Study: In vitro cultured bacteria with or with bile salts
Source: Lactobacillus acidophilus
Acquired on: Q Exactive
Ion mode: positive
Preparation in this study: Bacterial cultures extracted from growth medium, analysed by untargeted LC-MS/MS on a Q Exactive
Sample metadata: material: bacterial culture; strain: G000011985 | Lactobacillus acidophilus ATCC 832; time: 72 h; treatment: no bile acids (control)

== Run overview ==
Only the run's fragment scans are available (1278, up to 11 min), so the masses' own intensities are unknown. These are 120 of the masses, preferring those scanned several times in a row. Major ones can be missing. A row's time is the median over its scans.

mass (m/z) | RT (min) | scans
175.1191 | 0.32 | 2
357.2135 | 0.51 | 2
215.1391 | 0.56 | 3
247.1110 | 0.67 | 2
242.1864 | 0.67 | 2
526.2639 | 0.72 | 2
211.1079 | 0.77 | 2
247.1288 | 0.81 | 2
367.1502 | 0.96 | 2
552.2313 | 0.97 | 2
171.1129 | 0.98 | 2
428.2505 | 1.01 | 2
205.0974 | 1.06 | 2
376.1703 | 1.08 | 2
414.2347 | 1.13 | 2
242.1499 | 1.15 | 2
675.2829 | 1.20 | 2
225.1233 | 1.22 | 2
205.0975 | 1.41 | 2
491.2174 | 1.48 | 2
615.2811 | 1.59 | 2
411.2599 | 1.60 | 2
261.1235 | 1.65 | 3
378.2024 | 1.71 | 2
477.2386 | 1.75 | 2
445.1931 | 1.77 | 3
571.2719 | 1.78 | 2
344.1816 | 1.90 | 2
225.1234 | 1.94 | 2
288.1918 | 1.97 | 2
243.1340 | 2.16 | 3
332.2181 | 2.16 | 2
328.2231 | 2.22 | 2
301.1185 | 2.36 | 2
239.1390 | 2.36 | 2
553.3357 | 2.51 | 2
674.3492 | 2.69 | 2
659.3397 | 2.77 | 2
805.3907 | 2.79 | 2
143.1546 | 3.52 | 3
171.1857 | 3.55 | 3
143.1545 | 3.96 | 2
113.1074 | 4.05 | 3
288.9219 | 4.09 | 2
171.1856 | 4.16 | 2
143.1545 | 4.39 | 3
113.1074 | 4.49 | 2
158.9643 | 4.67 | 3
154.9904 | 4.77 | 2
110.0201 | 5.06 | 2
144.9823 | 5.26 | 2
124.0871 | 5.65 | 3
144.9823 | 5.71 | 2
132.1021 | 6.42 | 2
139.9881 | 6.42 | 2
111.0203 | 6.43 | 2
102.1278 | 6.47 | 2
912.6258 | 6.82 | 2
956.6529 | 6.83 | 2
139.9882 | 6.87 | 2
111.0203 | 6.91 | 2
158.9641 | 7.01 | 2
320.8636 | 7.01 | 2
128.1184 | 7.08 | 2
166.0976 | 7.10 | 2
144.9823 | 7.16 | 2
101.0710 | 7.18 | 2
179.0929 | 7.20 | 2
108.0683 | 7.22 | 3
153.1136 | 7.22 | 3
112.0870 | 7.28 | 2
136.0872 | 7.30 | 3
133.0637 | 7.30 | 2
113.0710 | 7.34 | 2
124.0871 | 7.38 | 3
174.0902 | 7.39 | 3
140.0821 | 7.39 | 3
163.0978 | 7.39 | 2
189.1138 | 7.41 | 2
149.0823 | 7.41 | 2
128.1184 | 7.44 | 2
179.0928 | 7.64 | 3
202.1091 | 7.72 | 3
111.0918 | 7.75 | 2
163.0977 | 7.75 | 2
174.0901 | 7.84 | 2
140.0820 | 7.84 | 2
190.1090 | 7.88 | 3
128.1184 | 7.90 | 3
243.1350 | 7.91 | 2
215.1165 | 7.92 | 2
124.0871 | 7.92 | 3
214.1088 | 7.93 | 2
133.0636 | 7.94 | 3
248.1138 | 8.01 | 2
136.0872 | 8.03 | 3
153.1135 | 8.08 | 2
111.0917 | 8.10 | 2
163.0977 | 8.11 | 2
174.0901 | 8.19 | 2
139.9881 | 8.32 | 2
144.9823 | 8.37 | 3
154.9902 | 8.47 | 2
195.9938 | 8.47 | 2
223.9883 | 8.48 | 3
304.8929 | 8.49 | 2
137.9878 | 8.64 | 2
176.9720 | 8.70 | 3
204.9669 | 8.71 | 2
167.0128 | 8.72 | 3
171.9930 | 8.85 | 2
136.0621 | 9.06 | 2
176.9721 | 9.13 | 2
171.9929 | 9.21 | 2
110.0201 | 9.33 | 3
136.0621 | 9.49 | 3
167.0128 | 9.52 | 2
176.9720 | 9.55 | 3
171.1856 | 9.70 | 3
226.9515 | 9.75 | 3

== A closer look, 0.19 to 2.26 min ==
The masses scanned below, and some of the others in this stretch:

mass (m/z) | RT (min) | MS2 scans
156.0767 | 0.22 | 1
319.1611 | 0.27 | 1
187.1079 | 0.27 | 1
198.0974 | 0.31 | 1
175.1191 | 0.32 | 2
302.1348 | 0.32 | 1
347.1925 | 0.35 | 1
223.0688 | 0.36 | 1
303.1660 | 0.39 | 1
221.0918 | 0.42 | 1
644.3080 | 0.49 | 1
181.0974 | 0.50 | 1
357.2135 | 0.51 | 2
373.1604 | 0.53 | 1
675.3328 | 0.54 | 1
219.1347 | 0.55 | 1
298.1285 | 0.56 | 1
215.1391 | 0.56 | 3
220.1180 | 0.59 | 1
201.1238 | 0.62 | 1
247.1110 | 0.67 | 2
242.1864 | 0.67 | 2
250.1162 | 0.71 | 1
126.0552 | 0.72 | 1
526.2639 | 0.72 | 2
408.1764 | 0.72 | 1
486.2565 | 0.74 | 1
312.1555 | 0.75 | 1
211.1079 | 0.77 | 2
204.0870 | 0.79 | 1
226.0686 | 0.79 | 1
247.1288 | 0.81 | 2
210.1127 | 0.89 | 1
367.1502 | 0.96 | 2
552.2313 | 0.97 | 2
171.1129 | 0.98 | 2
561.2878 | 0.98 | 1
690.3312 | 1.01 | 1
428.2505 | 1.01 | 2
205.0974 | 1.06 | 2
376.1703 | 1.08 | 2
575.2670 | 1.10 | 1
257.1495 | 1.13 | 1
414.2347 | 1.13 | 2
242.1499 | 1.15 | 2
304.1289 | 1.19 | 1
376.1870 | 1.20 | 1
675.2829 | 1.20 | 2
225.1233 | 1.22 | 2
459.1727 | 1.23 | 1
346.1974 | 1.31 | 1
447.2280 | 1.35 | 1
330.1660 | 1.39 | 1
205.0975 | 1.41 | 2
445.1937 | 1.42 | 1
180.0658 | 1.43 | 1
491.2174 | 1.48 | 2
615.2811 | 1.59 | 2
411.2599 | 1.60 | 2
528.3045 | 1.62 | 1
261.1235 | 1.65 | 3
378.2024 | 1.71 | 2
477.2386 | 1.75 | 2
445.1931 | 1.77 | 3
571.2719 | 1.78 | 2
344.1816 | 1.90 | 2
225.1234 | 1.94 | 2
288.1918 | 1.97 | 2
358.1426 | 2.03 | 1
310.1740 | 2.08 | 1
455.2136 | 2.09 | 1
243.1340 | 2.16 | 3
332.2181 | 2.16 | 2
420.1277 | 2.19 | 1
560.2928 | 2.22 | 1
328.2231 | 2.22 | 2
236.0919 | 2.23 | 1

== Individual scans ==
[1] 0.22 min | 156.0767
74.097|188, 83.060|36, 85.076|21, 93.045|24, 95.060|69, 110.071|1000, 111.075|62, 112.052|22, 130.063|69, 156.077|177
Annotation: Composition C6H10N3O2+; not identified further. Likely class: Carboxylic acids and derivatives.
Peaks: 95.060: C5H7N2+ loss of CH3NO2; 110.071: C5H8N3+ loss of CH2O2; 156.077: C6H10N3O2+ (precursor)

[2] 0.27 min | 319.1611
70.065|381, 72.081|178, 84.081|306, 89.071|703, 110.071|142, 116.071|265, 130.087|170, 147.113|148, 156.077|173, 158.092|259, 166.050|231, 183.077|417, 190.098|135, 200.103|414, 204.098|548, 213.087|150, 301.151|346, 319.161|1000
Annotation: [M+H]+ of C12H22N4O6; a weak lead is Ala-Gln-Thr, CC(N)C(=O)NC(CCC(N)=O)C(=O)NC(C(=O)O)C(C)O or something close to it.
Chance of each structure for C12H22N4O6 [M+H]+: Ala-Gln-Thr, CC(N)C(=O)NC(CCC(N)=O)C(=O)NC(C(=O)O)C(C)O 35%; something else 65%
Peaks: 70.065: C4H8N+; 72.081: C4H10N+; 84.081: C5H10N+; 89.071: C3H9N2O+; 110.071: C5H8N3+; 116.071: C5H10NO2+; 130.087: C6H12NO2+ loss of C6H11N3O4; 147.113: C6H15N2O2+ loss of C6H8N2O4; 156.077: C6H10N3O2+ loss of C6H13NO4; 158.092: C6H12N3O2+ loss of C6H11NO4; 166.050: C8H8NO3+; 183.077: C8H11N2O3+ loss of C4H12N2O3; 190.098: C10H12N3O+; 200.103: C8H14N3O3+ loss of C4H9NO3; 204.098: C7H14N3O4+ loss of C5H9NO2; 213.087: C9H13N2O4+ loss of C3H10N2O2; 301.151: C12H21N4O5+ loss of H2O; 319.161: C12H23N4O6+ (precursor)

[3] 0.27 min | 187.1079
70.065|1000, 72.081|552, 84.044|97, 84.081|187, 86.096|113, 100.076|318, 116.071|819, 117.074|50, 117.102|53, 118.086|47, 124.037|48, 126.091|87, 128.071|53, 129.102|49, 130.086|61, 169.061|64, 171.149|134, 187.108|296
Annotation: Composition C8H15N2O3+; not identified further. Likely class: Carboxylic acids and derivatives.
Peaks: 70.065: C4H8N+ loss of C4H7NO3; 72.081: C4H10N+ loss of C4H5NO3; 84.044: C4H6NO+ loss of C4H9NO2; 84.081: C5H10N+ loss of C3H5NO3; 86.096: C5H12N+ loss of C3H3NO3; 100.076: C5H10NO+ loss of C3H5NO2; 116.071: C5H10NO2+ loss of C3H5NO; 117.102: C5H13N2O+ loss of C3H2O2; 118.086: C5H12NO2+ loss of C3H3NO; 126.091: C7H12NO+ loss of CH3NO2; 128.071: C6H10NO2+ loss of C2H5NO; 129.102: C6H13N2O+ loss of C2H2O2; 130.086: C6H12NO2+ loss of C2H3NO; 187.108: C8H15N2O3+ (precursor)

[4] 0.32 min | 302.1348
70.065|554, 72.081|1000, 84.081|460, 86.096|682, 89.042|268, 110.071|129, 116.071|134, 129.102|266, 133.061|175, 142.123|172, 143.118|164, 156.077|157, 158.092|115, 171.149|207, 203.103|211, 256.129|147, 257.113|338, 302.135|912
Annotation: Appears at about the same time as scan 2, and the two masses fit one molecule, C12H22N4O6, as [M+H]+ there and [M+H-NH3]+ here. So this ion is probably C12H20N3O6+.
Chance of each structure for C12H19N3O6 [M+H]+: Glypromate, NCC(=O)N1CCCC1C(=O)NC(CCC(=O)O)C(=O)O 31%; Pro-Gly-Glu, O=C(O)CCC(NC(=O)CNC(=O)C1CCCN1)C(=O)O 4%; something else 65%
Peaks: 70.065: C4H8N+; 72.081: C4H10N+; 84.081: C5H10N+; 86.096: C5H12N+; 110.071: C5H8N3+ loss of C7H12O6; 116.071: C5H10NO2+ loss of C7H10N2O4; 129.102: C6H13N2O+ loss of C6H7NO5; 133.061: C4H9N2O3+ loss of C8H11NO3; 142.123: C8H16NO+ loss of C4H4N2O5; 143.118: C7H15N2O+ loss of C5H5NO5; 156.077: C6H10N3O2+ loss of C6H10O4; 158.092: C6H12N3O2+ loss of C6H8O4; 171.149: C9H19N2O+ loss of C3HNO5; 203.103: C8H15N2O4+ loss of C4H5NO2; 256.129: C11H18N3O4+ loss of CH2O2; 257.113: C11H17N2O5+ loss of CH3NO; 302.135: C12H20N3O6+ (precursor)

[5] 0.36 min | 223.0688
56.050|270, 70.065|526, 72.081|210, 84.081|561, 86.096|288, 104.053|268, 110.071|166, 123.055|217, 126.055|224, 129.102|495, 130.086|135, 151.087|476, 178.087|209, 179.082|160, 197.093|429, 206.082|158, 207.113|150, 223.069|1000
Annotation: Composition C8H12N2NaO4+; not identified further. This ion alone may not settle the call.
Peaks: 56.050: C3H6N+ loss of C5H6NNaO4; 70.065: C4H8N+ loss of C4H4NNaO4; 72.081: C4H10N+ loss of C4H2NNaO4; 84.081: C5H10N+ loss of C3H2NNaO4; 86.096: C5H12N+ loss of C3NNaO4; 123.055: C6H7N2O+ loss of C2H5NaO3; 126.055: C6H8NO2+ loss of C2H4NNaO2; 130.086: C6H12NO2+ loss of C2NNaO2; 223.069: C8H12N2NaO4+ (precursor)

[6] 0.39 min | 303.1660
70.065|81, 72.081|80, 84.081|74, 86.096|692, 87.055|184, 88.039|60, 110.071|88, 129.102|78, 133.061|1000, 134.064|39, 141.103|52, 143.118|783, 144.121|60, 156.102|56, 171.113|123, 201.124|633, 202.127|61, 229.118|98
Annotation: Likely formula C12H22N4O5 ([M+H]+, ion C12H23N4O5+). Likely class: Polypeptides.
Peaks: 70.065: C4H8N+; 72.081: C4H10N+; 84.081: C5H10N+; 86.096: C5H12N+; 87.055: C3H7N2O+; 88.039: C3H6NO2+; 110.071: C5H8N3+ loss of C7H15NO5; 129.102: C6H13N2O+ loss of C6H10N2O4; 133.061: C4H9N2O3+ loss of C8H14N2O2; 141.103: C7H13N2O+ loss of C5H10N2O4; 143.118: C7H15N2O+ loss of C5H8N2O4; 156.102: C8H14NO2+ loss of C4H9N3O3; 171.113: C8H15N2O2+ loss of C4H8N2O3; 201.124: C9H17N2O3+ loss of C3H6N2O2; 229.118: C10H17N2O4+ loss of C2H6N2O

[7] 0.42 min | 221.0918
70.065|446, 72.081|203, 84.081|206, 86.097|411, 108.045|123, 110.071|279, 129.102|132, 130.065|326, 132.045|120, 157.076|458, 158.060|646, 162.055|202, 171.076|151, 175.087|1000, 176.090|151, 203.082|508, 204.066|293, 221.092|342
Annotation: Likely formula C11H12N2O3 ([M+H]+, ion C11H13N2O3+).
Chance of each structure for C11H12N2O3 [M+H]+: Oxindolylalanine, NC(CC1C(=O)Nc2ccccc21)C(=O)O 38%; 2-amino-3-(3-hydroxyindol-3-yl)propanoic acid, NC(CC1(O)C=Nc2ccccc21)C(=O)O 6%; O=CC1CC2(O)c3ccccc3NC2(O)N1 4%; something else 52%
Peaks: 70.065: C4H8N+ loss of C7H5NO3; 84.081: C5H10N+ loss of C6H3NO3; 108.045: C6H6NO+ loss of C5H7NO2; 130.065: C9H8N+ loss of C2H5NO3; 132.045: C8H6NO+ loss of C3H7NO2; 157.076: C10H9N2+ loss of CH2O2 + H2O; 158.060: C10H8NO+ loss of CH5NO2; 162.055: C9H8NO2+ loss of C2H5NO; 171.076: C7H11N2O3+ loss of C4H2; 175.087: C10H11N2O+ loss of CH2O2; 203.082: C11H11N2O2+ loss of H2O; 204.066: C11H10NO3+ loss of NH3; 221.092: C11H13N2O3+ (precursor)

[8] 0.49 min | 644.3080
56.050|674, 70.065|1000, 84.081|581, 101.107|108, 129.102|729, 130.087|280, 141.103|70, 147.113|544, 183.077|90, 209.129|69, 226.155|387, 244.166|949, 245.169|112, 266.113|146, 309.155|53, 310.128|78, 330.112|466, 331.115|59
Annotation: Likely formula C27H45N7O9S ([M+H]+, ion C27H46N7O9S+). Likely class: Polypeptides.
Peaks: 56.050: C3H6N+; 70.065: C4H8N+; 84.081: C5H10N+; 101.107: C5H13N2+; 129.102: C6H13N2O+; 130.087: C6H12NO2+; 141.103: C7H13N2O+; 147.113: C6H15N2O2+; 183.077: C8H11N2O3+; 209.129: C11H17N2O2+; 226.155: C11H20N3O2+; 244.166: C11H22N3O3+; 266.113: C12H16N3O4+; 310.128: C15H20NO6+; 330.112: C13H20N3O5S+

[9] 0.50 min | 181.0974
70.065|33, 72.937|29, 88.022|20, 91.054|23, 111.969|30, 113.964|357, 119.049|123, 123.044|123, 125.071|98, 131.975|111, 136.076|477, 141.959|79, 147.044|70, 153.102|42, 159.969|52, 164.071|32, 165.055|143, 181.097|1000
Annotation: Best ion formula, uncertain: C9H13N2O2+. May be an in-source fragment.
Peaks: 70.065: C4H8N+ loss of C5H5NO2; 91.054: C7H7+ loss of C2H6N2O2; 119.049: C8H7O+ loss of CH6N2O; 123.044: C7H7O2+ loss of C2H6N2; 125.071: C6H9N2O+ loss of C3H4O; 136.076: C8H10NO+ loss of CH3NO; 153.102: C8H13N2O+ loss of CO; 164.071: C9H10NO2+ loss of NH3; 181.097: C9H13N2O2+ (precursor)

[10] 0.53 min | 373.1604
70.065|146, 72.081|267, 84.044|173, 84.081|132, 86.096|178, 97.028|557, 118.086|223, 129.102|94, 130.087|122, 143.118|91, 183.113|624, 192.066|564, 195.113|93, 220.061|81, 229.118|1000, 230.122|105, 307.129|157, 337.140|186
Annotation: Best ion formula, uncertain: C16H25N2O8+.
Peaks: 70.065: C4H8N+; 72.081: C4H10N+; 84.044: C4H6NO+; 84.081: C5H10N+; 86.096: C5H12N+; 97.028: C5H5O2+; 118.086: C5H12NO2+; 129.102: C6H13N2O+; 130.087: C6H12NO2+; 143.118: C7H15N2O+; 183.113: C9H15N2O2+ loss of C7H10O6; 192.066: C10H10NO3+ loss of C6H15NO5; 195.113: C10H15N2O2+ loss of C6H10O6; 229.118: C10H17N2O4+ loss of C6H8O4; 307.129: C15H19N2O5+; 337.140: C16H21N2O6+ loss of 2 H2O

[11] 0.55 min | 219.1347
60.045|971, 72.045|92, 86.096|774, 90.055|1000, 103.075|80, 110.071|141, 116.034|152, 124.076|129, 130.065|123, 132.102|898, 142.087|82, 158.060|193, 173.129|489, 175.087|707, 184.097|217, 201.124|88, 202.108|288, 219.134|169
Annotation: [M+H]+ of C9H18N2O4; a weak lead is Serylleucine, CC(C)CC(NC(=O)C(N)CO)C(=O)O or something close to it. Likely class: Carboxylic acids and derivatives.
Chance of each structure for C9H18N2O4 [M+H]+: Serylleucine, CC(C)CC(NC(=O)C(N)CO)C(=O)O 19%; Ser-Ile, CCC(C)C(NC(=O)C(N)CO)C(=O)O 19%; something else 62%
Peaks: 60.045: C2H6NO+ loss of C7H13NO3; 72.045: C3H6NO+ loss of C6H13NO3; 86.096: C5H12N+ loss of C4H7NO4; 90.055: C3H8NO2+ loss of C6H11NO2; 103.075: C5H11O2+ loss of C4H8N2O2; 116.034: C4H6NO3+ loss of C5H13NO; 124.076: C7H10NO+; 130.065: C9H8N+; 132.102: C6H14NO2+ loss of C3H5NO2; 142.087: C7H12NO2+ loss of C2H7NO2; 173.129: C8H17N2O2+ loss of CH2O2; 184.097: C9H14NO3+ loss of H2O + NH3; 201.124: C9H17N2O3+ loss of H2O; 202.108: C9H16NO4+ loss of NH3; 219.134: C9H19N2O4+ (precursor)

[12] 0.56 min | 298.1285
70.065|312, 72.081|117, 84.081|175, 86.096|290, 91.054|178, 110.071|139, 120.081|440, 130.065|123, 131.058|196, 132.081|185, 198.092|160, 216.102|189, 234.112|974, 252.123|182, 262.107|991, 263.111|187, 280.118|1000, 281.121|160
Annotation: Likely formula C14H19NO6 ([M+H]+, ion C14H20NO6+). Likely class: Carboxylic acids and derivatives.
Chance of each structure for C14H19NO6 [M+H]+: O=C(O)C(Cc1ccccc1)NCC1(O)OCC(O)C1O 24%; O=C(O)C(Cc1ccccc1)NCC(=O)C(O)C(O)CO 19%; something else 57%
Peaks: 70.065: C4H8N+; 72.081: C4H10N+; 84.081: C5H10N+; 86.096: C5H12N+; 91.054: C7H7+; 120.081: C8H10N+ loss of C6H10O6; 130.065: C9H8N+ loss of C5H12O6; 132.081: C9H10N+ loss of C5H10O6; 198.092: C13H12NO+; 216.102: C13H14NO2+; 234.112: C13H16NO3+ loss of CH2O2 + H2O; 252.123: C13H18NO4+ loss of CH2O2; 262.107: C14H16NO4+ loss of 2 H2O; 280.118: C14H18NO5+ loss of H2O

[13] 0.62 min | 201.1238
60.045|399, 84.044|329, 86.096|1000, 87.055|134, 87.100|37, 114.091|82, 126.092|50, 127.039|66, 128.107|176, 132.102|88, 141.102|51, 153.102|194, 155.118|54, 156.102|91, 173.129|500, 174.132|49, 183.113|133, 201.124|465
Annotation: Comes out with scan 11, and together they fit one molecule, C9H18N2O4, as [M+H]+ there and [M+H-H2O]+ here. That would make the ion C9H17N2O3+.
Peaks: 60.045: C2H6NO+ loss of C7H11NO2; 84.044: C4H6NO+ loss of C5H11NO2; 86.096: C5H12N+ loss of C4H5NO3; 87.055: C3H7N2O+ loss of C6H10O2; 114.091: C6H12NO+ loss of C3H5NO2; 126.092: C7H12NO+ loss of C2H5NO2; 127.039: C6H7O3+ loss of C3H10N2; 128.107: C7H14NO+ loss of C2H3NO2; 132.102: C6H14NO2+ loss of C3H3NO; 141.102: C7H13N2O+ loss of C2H4O2; 153.102: C8H13N2O+ loss of CH4O2; 155.118: C8H15N2O+ loss of CH2O2; 156.102: C8H14NO2+ loss of CH3NO; 173.129: C8H17N2O2+ loss of CO; 183.113: C9H15N2O2+ loss of H2O; 201.124: C9H17N2O3+ (precursor)

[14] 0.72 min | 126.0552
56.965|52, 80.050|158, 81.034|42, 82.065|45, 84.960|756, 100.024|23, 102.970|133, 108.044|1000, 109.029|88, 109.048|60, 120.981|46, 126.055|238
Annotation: Likely formula C6H7NO2 ([M+H]+, ion C6H8NO2+). Likely class: Phenols.
Chance of each structure for C6H7NO2 [M+H]+: 4-aminobenzene-1,3-diol, Nc1ccc(O)cc1O 15%; 4-Aminocatechol, Nc1ccc(O)c(O)c1 12%; 3-aminobenzene-1,2-diol, Nc1cccc(O)c1O 7%; 2-aminobenzene-1,3-diol, Nc1c(O)cccc1O 5%; aminohydroquinone, Nc1cc(O)ccc1O 4%; something else 57%
Peaks: 80.050: C5H6N+ loss of CH2O2; 81.034: C5H5O+ loss of CH3NO; 82.065: C5H8N+ loss of CO2; 108.044: C6H6NO+ loss of H2O; 109.029: C6H5O2+ loss of NH3; 126.055: C6H8NO2+ (precursor)

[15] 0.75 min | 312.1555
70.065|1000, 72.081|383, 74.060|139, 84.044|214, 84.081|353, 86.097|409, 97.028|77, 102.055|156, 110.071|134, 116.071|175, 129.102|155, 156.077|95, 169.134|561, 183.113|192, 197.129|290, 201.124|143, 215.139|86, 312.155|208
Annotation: Composition C14H22N3O5+; not identified further.
Peaks: 70.065: C4H8N+; 72.081: C4H10N+; 74.060: C3H8NO+; 84.044: C4H6NO+; 84.081: C5H10N+; 86.097: C5H12N+; 97.028: C5H5O2+; 102.055: C4H8NO2+; 110.071: C5H8N3+; 116.071: C5H10NO2+ loss of C9H12N2O3; 129.102: C6H13N2O+ loss of C8H9NO4; 156.077: C6H10N3O2+ loss of C8H12O3; 169.134: C9H17N2O+ loss of C5H5NO4; 183.113: C9H15N2O2+ loss of C5H7NO3; 197.129: C10H17N2O2+ loss of C4H5NO3; 201.124: C9H17N2O3+ loss of C5H5NO2; 215.139: C10H19N2O3+ loss of C4H3NO2; 312.155: C14H22N3O5+ (precursor)

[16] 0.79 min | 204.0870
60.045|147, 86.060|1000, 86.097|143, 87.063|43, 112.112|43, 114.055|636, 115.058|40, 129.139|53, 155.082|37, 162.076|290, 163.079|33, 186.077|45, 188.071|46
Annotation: Composition C8H14NO5+; not identified further. Likely class: Carboxylic acids and derivatives.
Peaks: 60.045: C2H6NO+ loss of C6H8O4; 86.060: C4H8NO+ loss of C4H6O4; 86.097: C5H12N+ loss of C3H2O5; 114.055: C5H8NO2+ loss of C3H6O3; 162.076: C6H12NO4+ loss of C2H2O; 186.077: C8H12NO4+ loss of H2O

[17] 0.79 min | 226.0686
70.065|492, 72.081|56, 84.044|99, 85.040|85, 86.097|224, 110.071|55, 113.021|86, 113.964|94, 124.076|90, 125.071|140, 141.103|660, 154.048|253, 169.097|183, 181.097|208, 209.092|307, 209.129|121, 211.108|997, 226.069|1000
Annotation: Composition C8H13NNaO5+; not identified further. This ion alone may not settle the call. Some main peaks are unassigned, so the spectrum may be mixed.

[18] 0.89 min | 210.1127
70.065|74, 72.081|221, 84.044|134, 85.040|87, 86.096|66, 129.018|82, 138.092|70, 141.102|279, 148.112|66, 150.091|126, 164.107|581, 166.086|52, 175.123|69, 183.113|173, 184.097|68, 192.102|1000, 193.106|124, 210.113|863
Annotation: Likely formula C11H15NO3 ([M+H]+, ion C11H16NO3+).
Peaks: 70.065: C4H8N+ loss of C7H8O3; 72.081: C4H10N+ loss of C7H6O3; 84.044: C4H6NO+ loss of C7H10O2; 86.096: C5H12N+ loss of C6H4O3; 138.092: C8H12NO+ loss of C3H4O2; 148.112: C10H14N+ loss of CH2O3; 150.091: C9H12NO+ loss of C2H4O2; 164.107: C10H14NO+ loss of CH2O2; 166.086: C9H12NO2+ loss of C2H4O; 184.097: C9H14NO3+ loss of C2H2; 192.102: C11H14NO2+ loss of H2O; 210.113: C11H16NO3+ (precursor)

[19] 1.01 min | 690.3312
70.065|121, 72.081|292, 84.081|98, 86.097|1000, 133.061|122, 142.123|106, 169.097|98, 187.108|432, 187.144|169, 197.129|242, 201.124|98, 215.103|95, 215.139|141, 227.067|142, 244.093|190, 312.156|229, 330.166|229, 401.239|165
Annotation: Likely formula C28H47N7O13 ([M+H]+, ion C28H48N7O13+).
Peaks: 70.065: C4H8N+; 72.081: C4H10N+; 84.081: C5H10N+; 86.097: C5H12N+; 133.061: C4H9N2O3+; 142.123: C8H16NO+; 169.097: C8H13N2O2+; 187.108: C8H15N2O3+; 187.144: C9H19N2O2+; 197.129: C10H17N2O2+; 201.124: C9H17N2O3+; 215.103: C9H15N2O4+; 215.139: C10H19N2O3+; 227.067: C9H11N2O5+; 244.093: C9H14N3O5+; 312.156: C14H22N3O5+; 330.166: C14H24N3O6+

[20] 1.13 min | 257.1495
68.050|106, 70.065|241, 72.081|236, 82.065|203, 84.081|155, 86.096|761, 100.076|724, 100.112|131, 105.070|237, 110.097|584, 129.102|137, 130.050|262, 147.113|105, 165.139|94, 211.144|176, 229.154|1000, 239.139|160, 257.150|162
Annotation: Composition C12H21N2O4+; not identified further.
Peaks: 68.050: C4H6N+ loss of C8H15NO4; 70.065: C4H8N+ loss of C8H13NO4; 72.081: C4H10N+ loss of C8H11NO4; 82.065: C5H8N+ loss of C7H13NO4; 84.081: C5H10N+ loss of C7H11NO4; 86.096: C5H12N+ loss of C7H9NO4; 100.076: C5H10NO+ loss of C7H11NO3; 100.112: C6H14N+ loss of C6H7NO4; 105.070: C8H9+ loss of C4H12N2O4; 110.097: C7H12N+ loss of C5H9NO4; 129.102: C6H13N2O+ loss of C6H8O3; 130.050: C5H8NO3+ loss of C7H13NO; 147.113: C6H15N2O2+ loss of C6H6O2; 165.139: C10H17N2+ loss of C2H4O4; 211.144: C11H19N2O2+ loss of CH2O2; 229.154: C11H21N2O3+ loss of CO; 239.139: C12H19N2O3+ loss of H2O; 257.150: C12H21N2O4+ (precursor)

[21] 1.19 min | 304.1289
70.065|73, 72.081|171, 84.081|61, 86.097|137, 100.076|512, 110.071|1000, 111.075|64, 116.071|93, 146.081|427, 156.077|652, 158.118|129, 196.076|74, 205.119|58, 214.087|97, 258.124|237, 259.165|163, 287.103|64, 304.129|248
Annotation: Likely formula C15H17N3O4 ([M+H]+, ion C15H18N3O4+). Likely class: Carboxylic acids and derivatives.
Chance of each structure for C15H17N3O4 [M+H]+: COc1ccc(CC(=O)NC(Cc2cnc[nH]2)C(=O)O)cc1 9%; O=C(CCc1ccc(O)cc1)NC(Cc1cnc[nH]1)C(=O)O (in silico) 4%; O=C(NC(Cc1cnc[nH]1)C(=O)O)C(O)Cc1ccccc1 (in silico) 4%; something else 83%
Peaks: 70.065: C4H8N+; 72.081: C4H10N+; 84.081: C5H10N+; 86.097: C5H12N+; 100.076: C5H10NO+; 110.071: C5H8N3+ loss of C10H10O4; 116.071: C5H10NO2+ loss of C10H8N2O2; 146.081: C6H12NO3+ loss of C9H6N2O; 156.077: C6H10N3O2+ loss of C9H8O2; 196.076: C13H10NO+ loss of C2H8N2O3; 214.087: C13H12NO2+ loss of C2H6N2O2; 258.124: C14H16N3O2+ loss of CH2O2; 287.103: C15H15N2O4+ loss of NH3; 304.129: C15H18N3O4+ (precursor)

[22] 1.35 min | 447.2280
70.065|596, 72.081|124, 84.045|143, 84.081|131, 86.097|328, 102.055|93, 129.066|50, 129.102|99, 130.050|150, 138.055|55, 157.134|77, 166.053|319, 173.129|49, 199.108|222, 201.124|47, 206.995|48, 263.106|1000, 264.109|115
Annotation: Likely formula C19H34N4O6S ([M+H]+, ion C19H35N4O6S+). Likely class: Polypeptides.
Peaks: 70.065: C4H8N+; 72.081: C4H10N+; 84.045: C4H6NO+; 84.081: C5H10N+; 86.097: C5H12N+; 102.055: C4H8NO2+; 129.066: C5H9N2O2+; 129.102: C6H13N2O+; 130.050: C5H8NO3+; 138.055: C7H8NO2+; 157.134: C8H17N2O+; 166.053: C5H12NO3S+; 173.129: C8H17N2O2+; 199.108: C9H15N2O3+; 201.124: C9H17N2O3+; 263.106: C10H19N2O4S+ loss of C9H16N2O2

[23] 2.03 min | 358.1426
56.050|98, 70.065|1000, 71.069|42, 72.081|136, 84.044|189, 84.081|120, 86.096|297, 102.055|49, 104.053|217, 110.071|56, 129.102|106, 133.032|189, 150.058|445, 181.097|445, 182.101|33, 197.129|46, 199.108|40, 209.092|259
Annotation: Likely formula C15H23N3O5S ([M+H]+, ion C15H24N3O5S+). Likely class: Polypeptides.
Chance of each structure: Glu-Pro-Met, CSCCC(NC(=O)C1CCCN1C(=O)C(N)CCC(=O)O)C(=O)O as [M+H-H2O]+ 12%; CSCCC(NC(=O)C1CCCN1C(=O)C1CCC(=O)N1)C(=O)O as [M+H]+ (in silico) 12%; something else 76%
Peaks: 56.050: C3H6N+; 70.065: C4H8N+; 72.081: C4H10N+; 84.044: C4H6NO+; 84.081: C5H10N+; 86.096: C5H12N+; 102.055: C4H8NO2+; 104.053: C4H10NS+; 110.071: C5H8N3+; 129.102: C6H13N2O+; 133.032: C5H9O2S+; 150.058: C5H12NO2S+; 181.097: C9H13N2O2+ loss of C6H11NO3S; 197.129: C10H17N2O2+ loss of C5H7NO3S; 199.108: C9H15N2O3+ loss of C6H9NO2S; 209.092: C10H13N2O3+ loss of C5H11NO2S

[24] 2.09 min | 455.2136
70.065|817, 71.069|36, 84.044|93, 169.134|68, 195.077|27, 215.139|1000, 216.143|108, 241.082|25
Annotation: Composition C20H31N4O8+; not identified further.
Peaks: 70.065: C4H8N+; 84.044: C4H6NO+; 169.134: C9H17N2O+; 215.139: C10H19N2O3+

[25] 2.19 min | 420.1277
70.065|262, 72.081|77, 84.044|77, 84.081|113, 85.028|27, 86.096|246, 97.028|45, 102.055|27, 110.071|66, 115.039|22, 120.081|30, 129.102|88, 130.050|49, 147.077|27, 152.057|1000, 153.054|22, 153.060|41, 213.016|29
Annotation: Likely formula C14H22N5O8P ([M+H]+, ion C14H23N5O8P+). Likely class: Purine nucleotides.
Peaks: 70.065: C4H8N+; 72.081: C4H10N+; 84.044: C4H6NO+; 84.081: C5H10N+; 86.096: C5H12N+; 97.028: C5H5O2+; 110.071: C5H8N3+; 129.102: C6H13N2O+; 130.050: C5H8NO3+; 152.057: C5H6N5O+

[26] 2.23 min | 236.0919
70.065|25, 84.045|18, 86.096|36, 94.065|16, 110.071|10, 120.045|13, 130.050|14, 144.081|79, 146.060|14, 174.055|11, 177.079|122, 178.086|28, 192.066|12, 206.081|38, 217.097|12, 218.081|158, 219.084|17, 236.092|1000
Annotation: Composition C12H14NO4+; not identified further.
Peaks: 70.065: C4H8N+ loss of C8H6O4; 84.045: C4H6NO+ loss of C8H8O3; 94.065: C6H8N+ loss of C6H6O4; 120.045: C7H6NO+ loss of C5H8O3; 130.050: C5H8NO3+ loss of C7H6O; 144.081: C10H10N+ loss of C2H4O4; 146.060: C9H8NO+ loss of C3H6O3; 174.055: C10H8NO2+ loss of C2H6O2; 177.079: C10H11NO2+•; 178.086: C10H12NO2+ loss of C2H2O2; 192.066: C10H10NO3+ loss of C2H4O; 206.081: C11H12NO3+ loss of CH2O; 218.081: C12H12NO3+ loss of H2O; 236.092: C12H14NO4+ (precursor)

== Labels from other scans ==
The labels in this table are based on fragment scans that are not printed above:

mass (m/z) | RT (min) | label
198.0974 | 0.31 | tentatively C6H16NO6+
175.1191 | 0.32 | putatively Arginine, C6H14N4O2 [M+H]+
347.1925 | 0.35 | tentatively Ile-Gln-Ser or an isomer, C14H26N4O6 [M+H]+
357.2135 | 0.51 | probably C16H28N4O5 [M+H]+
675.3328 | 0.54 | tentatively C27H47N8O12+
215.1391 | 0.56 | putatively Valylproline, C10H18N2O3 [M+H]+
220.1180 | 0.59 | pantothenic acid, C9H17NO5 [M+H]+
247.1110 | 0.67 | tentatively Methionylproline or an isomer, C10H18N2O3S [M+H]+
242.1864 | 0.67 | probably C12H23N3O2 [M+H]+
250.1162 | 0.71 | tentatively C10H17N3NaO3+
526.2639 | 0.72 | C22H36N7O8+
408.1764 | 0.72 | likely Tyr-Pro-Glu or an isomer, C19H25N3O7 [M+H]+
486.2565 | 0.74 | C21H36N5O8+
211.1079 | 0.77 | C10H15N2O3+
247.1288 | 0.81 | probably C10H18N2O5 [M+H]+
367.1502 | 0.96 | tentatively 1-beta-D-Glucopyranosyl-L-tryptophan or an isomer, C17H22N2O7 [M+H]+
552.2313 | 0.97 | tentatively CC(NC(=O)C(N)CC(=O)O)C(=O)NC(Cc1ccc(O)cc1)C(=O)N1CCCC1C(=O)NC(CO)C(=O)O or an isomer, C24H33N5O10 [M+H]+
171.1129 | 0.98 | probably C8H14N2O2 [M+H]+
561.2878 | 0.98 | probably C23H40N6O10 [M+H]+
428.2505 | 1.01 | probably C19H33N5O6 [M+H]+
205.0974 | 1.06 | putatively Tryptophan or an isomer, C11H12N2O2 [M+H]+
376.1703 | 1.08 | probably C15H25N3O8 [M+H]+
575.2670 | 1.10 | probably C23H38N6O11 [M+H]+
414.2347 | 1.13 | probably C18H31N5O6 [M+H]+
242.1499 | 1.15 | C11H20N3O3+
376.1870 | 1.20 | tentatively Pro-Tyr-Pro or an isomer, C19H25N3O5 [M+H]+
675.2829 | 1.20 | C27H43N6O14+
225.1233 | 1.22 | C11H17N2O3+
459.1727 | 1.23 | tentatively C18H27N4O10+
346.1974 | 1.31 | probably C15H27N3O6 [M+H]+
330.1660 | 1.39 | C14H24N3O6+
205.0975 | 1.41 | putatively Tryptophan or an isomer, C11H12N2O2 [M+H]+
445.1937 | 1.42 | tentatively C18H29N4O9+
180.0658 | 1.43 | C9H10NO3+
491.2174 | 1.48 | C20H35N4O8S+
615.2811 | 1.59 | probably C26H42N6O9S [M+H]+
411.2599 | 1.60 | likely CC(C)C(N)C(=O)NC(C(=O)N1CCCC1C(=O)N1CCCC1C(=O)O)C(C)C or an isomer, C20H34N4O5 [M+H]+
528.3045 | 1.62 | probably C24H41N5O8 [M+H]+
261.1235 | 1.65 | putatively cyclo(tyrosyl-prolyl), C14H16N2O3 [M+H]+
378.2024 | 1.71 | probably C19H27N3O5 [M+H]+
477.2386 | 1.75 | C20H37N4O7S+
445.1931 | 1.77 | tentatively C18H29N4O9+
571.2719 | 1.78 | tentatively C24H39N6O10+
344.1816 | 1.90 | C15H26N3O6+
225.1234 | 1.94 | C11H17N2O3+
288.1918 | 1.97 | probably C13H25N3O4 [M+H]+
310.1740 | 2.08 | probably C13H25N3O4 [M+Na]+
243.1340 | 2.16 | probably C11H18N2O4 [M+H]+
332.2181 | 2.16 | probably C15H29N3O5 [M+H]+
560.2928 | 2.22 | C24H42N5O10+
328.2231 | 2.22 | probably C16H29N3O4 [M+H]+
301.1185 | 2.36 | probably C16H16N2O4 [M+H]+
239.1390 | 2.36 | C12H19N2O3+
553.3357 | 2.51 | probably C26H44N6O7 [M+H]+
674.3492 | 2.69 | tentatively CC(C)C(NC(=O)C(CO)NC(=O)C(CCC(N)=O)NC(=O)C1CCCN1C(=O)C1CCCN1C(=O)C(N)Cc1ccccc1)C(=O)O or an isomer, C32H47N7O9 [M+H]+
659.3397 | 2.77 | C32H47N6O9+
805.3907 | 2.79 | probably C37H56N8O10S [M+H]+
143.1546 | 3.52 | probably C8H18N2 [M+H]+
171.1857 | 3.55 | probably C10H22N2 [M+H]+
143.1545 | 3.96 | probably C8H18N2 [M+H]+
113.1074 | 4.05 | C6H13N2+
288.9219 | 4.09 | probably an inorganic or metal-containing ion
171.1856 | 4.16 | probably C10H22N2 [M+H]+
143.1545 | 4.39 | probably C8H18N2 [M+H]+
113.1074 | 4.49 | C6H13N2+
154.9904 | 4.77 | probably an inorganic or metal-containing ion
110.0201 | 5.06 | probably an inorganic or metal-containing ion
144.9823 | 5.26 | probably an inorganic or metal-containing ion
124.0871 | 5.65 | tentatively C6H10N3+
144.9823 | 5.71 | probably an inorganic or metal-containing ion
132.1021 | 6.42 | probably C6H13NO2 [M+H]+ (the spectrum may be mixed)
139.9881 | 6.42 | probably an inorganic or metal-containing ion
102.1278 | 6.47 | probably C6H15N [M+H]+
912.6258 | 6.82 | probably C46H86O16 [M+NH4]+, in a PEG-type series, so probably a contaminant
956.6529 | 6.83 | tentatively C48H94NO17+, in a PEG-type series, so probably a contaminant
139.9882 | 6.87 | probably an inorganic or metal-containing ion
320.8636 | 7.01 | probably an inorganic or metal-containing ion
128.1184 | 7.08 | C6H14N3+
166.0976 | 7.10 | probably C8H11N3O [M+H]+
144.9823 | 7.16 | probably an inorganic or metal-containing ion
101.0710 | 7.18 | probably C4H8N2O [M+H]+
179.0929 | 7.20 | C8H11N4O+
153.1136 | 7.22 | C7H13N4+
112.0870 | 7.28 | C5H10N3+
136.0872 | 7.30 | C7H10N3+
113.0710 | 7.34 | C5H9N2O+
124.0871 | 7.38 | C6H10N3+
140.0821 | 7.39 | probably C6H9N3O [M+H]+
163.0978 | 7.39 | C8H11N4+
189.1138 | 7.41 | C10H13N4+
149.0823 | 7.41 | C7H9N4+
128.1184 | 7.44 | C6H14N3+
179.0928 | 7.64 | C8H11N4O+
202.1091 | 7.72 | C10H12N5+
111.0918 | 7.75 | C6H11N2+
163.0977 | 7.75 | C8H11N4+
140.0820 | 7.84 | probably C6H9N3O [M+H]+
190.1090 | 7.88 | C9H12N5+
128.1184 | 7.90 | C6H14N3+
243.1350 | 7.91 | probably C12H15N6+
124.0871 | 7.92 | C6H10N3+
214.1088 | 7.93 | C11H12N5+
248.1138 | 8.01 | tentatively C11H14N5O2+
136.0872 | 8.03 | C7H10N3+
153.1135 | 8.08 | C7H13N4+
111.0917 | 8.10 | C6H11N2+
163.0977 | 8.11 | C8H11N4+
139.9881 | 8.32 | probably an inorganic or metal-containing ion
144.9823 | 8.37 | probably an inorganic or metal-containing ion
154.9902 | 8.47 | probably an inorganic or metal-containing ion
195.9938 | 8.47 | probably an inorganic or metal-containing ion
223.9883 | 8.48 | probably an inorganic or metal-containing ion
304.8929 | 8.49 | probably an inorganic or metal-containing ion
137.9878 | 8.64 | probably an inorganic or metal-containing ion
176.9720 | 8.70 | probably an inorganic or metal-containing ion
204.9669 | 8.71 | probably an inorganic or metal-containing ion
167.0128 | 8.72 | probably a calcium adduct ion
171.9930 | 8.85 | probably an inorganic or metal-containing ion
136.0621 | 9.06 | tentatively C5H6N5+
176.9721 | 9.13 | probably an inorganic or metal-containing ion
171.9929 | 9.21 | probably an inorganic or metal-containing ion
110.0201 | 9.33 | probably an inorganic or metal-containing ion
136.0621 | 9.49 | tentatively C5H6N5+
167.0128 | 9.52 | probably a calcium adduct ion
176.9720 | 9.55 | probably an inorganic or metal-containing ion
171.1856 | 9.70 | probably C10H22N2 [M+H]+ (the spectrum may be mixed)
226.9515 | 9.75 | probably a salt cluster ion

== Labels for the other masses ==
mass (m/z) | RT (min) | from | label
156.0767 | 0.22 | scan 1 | C6H10N3O2+
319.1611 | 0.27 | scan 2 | tentatively Ala-Gln-Thr or an isomer, C12H22N4O6 [M+H]+
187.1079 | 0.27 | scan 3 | C8H15N2O3+
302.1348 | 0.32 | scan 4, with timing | probably [M+H-NH3]+ of the molecule that gives 319.1611 (tentatively Ala-Gln-Thr or an isomer)
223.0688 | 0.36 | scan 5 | probably C8H12N2NaO4+
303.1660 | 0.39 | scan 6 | probably C12H22N4O5 [M+H]+
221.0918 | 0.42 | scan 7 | probably C11H12N2O3 [M+H]+
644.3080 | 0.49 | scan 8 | probably C27H45N7O9S [M+H]+
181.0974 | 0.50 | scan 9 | tentatively C9H13N2O2+
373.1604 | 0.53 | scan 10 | tentatively C16H25N2O8+
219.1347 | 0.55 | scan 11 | tentatively Serylleucine or an isomer, C9H18N2O4 [M+H]+
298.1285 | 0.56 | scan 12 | probably C14H19NO6 [M+H]+
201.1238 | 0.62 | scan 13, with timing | probably [M+H-H2O]+ of the molecule that gives 219.1347 (tentatively Serylleucine or an isomer)
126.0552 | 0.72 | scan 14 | probably C6H7NO2 [M+H]+
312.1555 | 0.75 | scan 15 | C14H22N3O5+
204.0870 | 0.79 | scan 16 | C8H14NO5+
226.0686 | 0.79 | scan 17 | probably C8H13NNaO5+ (the spectrum may be mixed)
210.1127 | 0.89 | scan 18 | probably C11H15NO3 [M+H]+
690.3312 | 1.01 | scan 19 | probably C28H47N7O13 [M+H]+
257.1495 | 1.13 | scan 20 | C12H21N2O4+
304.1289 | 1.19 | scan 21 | probably C15H17N3O4 [M+H]+
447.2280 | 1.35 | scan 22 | probably C19H34N4O6S [M+H]+
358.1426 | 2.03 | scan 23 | probably C15H23N3O5S [M+H]+
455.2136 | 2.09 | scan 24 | C20H31N4O8+
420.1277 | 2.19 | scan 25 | probably C14H22N5O8P [M+H]+
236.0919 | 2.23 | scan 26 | C12H14NO4+
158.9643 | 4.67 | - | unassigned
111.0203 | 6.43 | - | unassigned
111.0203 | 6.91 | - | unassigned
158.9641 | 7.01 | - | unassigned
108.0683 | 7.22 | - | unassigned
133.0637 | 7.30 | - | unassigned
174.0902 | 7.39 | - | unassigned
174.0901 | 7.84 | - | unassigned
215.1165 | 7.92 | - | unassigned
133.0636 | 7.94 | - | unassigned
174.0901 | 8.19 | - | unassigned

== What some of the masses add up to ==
- At 0.27 min, 2 masses probably come from one molecule, tentatively Ala-Gln-Thr or an isomer (C12H22N4O6): 319.1611 [M+H]+ and 302.1348 [M+H-NH3]+.
- At 0.55 min, 2 masses probably come from one molecule, tentatively Serylleucine or an isomer (C9H18N2O4): 219.1347 [M+H]+ and 201.1238 [M+H-H2O]+.